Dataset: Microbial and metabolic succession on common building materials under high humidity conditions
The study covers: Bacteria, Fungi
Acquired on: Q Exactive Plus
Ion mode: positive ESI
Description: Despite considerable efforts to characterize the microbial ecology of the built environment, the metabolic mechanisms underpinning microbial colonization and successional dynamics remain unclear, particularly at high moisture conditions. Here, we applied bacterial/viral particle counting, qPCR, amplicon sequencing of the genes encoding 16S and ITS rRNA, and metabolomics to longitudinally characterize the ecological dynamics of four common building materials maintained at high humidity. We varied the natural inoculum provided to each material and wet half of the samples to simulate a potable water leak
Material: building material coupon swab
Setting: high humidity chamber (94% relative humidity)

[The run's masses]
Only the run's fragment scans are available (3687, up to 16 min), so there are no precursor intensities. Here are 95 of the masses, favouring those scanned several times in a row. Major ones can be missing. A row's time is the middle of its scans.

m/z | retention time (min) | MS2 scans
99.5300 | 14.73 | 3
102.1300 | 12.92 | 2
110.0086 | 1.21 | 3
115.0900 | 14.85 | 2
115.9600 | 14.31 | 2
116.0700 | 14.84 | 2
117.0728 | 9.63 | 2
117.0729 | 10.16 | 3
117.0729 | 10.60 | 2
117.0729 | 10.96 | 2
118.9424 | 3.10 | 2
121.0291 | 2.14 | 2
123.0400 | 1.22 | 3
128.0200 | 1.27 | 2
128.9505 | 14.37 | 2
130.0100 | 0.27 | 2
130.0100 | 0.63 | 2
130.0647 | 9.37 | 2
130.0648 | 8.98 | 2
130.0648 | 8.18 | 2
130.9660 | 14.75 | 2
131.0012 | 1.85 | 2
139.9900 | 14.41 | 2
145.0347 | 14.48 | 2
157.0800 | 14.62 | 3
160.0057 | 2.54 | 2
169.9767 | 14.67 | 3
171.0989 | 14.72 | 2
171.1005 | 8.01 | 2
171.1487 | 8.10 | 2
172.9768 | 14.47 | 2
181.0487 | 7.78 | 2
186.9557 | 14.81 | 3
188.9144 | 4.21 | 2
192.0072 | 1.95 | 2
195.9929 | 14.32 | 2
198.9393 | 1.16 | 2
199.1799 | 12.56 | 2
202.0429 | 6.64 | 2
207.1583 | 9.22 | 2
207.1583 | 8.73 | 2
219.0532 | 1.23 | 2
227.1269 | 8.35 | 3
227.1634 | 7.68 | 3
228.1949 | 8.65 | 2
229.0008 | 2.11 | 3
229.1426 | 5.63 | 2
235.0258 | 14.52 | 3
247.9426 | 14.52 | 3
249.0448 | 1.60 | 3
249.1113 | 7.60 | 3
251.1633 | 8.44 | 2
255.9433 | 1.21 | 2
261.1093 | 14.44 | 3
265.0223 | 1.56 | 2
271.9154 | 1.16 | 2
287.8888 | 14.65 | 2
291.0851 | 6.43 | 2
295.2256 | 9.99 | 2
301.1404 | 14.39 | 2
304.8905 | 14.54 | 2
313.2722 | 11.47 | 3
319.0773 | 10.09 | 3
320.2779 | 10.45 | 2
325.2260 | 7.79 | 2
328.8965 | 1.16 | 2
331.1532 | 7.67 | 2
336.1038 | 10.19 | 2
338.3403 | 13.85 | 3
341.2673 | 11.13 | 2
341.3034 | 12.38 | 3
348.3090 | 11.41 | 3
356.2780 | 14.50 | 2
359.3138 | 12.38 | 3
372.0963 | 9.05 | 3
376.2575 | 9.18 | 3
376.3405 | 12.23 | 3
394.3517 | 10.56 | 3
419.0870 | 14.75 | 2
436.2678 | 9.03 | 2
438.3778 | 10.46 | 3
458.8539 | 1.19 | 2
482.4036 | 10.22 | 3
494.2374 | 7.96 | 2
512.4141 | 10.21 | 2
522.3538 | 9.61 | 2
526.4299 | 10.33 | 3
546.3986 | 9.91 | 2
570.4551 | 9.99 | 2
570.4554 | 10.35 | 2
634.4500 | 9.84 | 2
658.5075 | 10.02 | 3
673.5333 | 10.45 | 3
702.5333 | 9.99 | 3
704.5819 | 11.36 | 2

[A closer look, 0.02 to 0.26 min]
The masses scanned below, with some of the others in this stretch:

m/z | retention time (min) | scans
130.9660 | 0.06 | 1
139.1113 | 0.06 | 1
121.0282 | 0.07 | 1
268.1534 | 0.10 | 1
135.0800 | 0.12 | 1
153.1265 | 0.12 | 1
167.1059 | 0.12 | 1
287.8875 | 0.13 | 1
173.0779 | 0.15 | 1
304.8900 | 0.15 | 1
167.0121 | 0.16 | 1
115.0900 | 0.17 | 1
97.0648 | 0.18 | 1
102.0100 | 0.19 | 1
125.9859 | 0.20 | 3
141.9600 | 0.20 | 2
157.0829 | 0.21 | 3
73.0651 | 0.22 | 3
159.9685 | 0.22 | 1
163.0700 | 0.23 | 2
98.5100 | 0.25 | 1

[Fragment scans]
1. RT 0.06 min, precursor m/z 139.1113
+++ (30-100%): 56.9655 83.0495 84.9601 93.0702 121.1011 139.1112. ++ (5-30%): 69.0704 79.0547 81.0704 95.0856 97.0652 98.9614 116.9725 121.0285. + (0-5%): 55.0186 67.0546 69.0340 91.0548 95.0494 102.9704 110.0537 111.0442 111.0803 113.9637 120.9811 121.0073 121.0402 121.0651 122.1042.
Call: The ion is C9H15O+.
Possible structures for C9H14O [M+H]+ (probability):
- Trans,cis-2,6-Nonadienal, CCC=CCCC=CC=O 0.08
- 7-methyloct-6-en-1-yn-3-ol, C#CC(O)CCC=C(C)C 0.05
- CC(C)C1C=CC(=O)CC1 0.05
- none of these 0.82
Assigned peaks:
- 69.0340 = C4H5O+
- 69.0704 = C5H9+
- 79.0547 = C6H7+
- 81.0704 = C6H9+
- 83.0495 = C5H7O+
- 93.0702 = C7H9+
- 95.0856 = C7H11+
- 97.0652 = C6H9O+
- 121.1011 = C9H13+
- 139.1112 = precursor

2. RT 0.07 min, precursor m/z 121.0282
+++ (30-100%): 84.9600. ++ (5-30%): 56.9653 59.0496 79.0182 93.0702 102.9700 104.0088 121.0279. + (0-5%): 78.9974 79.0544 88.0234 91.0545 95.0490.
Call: Probably not a sample metabolite as such: calcium adduct ion, CaCH9N2O2+.

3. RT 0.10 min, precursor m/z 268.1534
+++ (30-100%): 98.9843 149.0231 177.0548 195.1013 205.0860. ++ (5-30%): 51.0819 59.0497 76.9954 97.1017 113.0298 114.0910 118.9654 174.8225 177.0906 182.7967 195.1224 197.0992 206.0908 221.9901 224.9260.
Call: Mass differences fit C3H9NO2 to 177.0906. Fragments with one fitting formula: 97.1017 C7H13+, 59.0497 C3H7O+. No formula scored well. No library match.

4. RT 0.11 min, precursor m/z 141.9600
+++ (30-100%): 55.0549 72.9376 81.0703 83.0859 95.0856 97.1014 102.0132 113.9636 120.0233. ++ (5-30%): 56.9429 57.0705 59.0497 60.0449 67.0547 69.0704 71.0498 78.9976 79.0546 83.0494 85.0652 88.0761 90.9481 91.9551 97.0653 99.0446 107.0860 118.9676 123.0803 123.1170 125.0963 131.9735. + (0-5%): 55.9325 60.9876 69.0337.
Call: No formula scored well. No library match.

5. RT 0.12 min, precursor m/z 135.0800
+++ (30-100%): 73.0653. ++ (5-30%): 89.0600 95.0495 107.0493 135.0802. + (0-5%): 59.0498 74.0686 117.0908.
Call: The ion is C9H11O+.

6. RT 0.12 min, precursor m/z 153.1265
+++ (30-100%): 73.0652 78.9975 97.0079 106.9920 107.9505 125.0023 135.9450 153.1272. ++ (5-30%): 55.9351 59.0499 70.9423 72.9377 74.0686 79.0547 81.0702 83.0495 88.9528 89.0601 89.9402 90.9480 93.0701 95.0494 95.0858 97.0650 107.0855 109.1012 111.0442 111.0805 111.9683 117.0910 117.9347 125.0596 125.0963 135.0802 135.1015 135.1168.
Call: C10H17O+; most likely C10H16O as [M+H]+. No structure assigned. Some main peaks are unassigned, so the spectrum may be mixed.

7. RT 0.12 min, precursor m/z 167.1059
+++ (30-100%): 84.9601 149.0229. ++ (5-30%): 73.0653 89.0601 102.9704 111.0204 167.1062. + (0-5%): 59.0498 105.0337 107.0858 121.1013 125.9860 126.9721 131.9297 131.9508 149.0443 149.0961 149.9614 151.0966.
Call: C10H15O2+; most likely C10H14O2 as [M+H]+. No structure assigned. Some main peaks are unassigned, so the spectrum may be mixed.

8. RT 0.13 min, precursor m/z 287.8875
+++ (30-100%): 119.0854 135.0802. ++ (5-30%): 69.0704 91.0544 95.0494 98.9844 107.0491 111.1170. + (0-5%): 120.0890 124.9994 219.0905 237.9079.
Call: Fragments with one fitting formula: 69.0704 C5H9+. No formula scored well. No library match.

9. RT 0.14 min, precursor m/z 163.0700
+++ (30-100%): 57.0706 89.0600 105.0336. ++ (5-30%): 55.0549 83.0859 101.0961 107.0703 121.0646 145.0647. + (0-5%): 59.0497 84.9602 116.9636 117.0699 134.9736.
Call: Fragments with one fitting formula: 107.0703 C4H11O3+, 89.0600 C4H9O2+. No formula scored well. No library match.

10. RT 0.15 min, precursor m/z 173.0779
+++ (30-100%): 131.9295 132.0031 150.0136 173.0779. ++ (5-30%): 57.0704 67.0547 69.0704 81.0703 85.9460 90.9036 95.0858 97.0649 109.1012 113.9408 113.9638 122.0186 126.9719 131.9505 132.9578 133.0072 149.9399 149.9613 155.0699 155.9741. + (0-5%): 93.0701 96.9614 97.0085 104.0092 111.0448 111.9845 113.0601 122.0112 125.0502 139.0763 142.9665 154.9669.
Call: The ion is C6H14NaO4+. Another ion of the same compound would help confirm this. Some main peaks are unassigned, so the spectrum may be mixed.

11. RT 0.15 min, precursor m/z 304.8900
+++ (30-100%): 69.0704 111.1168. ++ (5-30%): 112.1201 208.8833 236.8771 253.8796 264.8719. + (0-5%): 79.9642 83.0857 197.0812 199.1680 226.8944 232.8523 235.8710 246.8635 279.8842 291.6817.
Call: Likely inorganic or metal-containing ion.

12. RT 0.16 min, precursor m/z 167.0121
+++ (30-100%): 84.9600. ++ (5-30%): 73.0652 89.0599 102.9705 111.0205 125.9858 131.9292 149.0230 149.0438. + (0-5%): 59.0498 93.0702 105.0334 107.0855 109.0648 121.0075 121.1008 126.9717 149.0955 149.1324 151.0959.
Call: Likely inorganic or metal-containing ion. This scan alone may not settle the call.

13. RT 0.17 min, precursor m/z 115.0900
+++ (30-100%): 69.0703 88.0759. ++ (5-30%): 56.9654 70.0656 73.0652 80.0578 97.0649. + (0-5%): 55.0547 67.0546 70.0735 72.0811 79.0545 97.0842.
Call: No formula scored well. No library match.

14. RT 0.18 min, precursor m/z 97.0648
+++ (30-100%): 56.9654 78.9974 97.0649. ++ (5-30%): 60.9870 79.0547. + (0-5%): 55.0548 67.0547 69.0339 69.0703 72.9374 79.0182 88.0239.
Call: Tentative composition C6H9O+. May be an in-source fragment.

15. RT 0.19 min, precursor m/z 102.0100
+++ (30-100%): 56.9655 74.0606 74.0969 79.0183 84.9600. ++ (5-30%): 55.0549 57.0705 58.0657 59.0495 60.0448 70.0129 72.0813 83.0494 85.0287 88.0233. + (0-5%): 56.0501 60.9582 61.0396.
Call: Fragments with one fitting formula: 79.0183 C5H3O+. No formula scored well. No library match.

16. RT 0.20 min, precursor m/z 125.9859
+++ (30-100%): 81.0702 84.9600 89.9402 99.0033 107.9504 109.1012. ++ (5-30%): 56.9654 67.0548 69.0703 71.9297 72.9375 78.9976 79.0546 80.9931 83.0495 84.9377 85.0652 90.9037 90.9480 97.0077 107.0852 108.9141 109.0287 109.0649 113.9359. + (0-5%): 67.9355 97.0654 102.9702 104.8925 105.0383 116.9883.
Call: Likely inorganic or metal-containing ion. This scan alone may not settle the call.

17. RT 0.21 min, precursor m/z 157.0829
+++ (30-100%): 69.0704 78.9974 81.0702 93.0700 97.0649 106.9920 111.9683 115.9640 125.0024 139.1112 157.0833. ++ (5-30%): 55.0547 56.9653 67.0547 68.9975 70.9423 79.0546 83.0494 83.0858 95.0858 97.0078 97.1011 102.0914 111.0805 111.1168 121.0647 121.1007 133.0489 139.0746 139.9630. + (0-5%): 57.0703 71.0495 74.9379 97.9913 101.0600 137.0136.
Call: Tentative composition C6H14NaO3+. This scan alone may not settle the call. Some main peaks are unassigned, so the spectrum may be mixed.

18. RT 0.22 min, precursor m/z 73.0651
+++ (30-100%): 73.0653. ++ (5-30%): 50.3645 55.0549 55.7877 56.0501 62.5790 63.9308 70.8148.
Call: The ion is C4H9O+. This scan alone may not settle the call.

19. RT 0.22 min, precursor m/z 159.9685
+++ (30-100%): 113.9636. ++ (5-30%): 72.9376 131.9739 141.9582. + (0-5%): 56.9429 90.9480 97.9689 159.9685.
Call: Likely inorganic or metal-containing ion.

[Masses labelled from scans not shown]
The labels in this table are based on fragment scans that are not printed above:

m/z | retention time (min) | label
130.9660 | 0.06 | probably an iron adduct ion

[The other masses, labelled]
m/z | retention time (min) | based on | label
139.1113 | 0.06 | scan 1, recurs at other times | C9H15O+ (perhaps background, or a peak's tail)
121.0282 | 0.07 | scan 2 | probably a calcium adduct ion
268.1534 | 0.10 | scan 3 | not assigned
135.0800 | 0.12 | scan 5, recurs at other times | probably C9H11O+ (perhaps background, or a peak's tail)
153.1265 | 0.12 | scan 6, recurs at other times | probably C10H16O [M+H]+ (the spectrum may be mixed) (perhaps background, or a peak's tail)
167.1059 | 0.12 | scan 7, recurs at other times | probably C10H14O2 [M+H]+ (the spectrum may be mixed) (perhaps background, or a peak's tail)
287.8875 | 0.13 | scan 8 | not assigned
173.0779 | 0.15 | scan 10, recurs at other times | probably C6H14NaO4+ (the spectrum may be mixed) (perhaps background, or a peak's tail)
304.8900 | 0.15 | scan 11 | probably an inorganic or metal-containing ion
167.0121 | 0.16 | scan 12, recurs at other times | probably an inorganic or metal-containing ion (perhaps background, or a peak's tail)
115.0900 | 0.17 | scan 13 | not assigned
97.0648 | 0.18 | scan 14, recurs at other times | tentatively C6H9O+ (perhaps background, or a peak's tail)
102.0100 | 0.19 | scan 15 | not assigned
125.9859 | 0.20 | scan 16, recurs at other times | probably an inorganic or metal-containing ion (perhaps background, or a peak's tail)
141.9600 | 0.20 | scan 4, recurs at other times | not assigned (perhaps background, or a peak's tail)
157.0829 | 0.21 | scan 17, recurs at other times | tentatively C6H14NaO3+ (the spectrum may be mixed) (perhaps background, or a peak's tail)
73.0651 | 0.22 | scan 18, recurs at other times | probably C4H9O+ (perhaps background, or a peak's tail)
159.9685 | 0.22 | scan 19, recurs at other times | probably an inorganic or metal-containing ion (perhaps background, or a peak's tail)
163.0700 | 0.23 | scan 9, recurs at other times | not assigned (perhaps background, or a peak's tail)
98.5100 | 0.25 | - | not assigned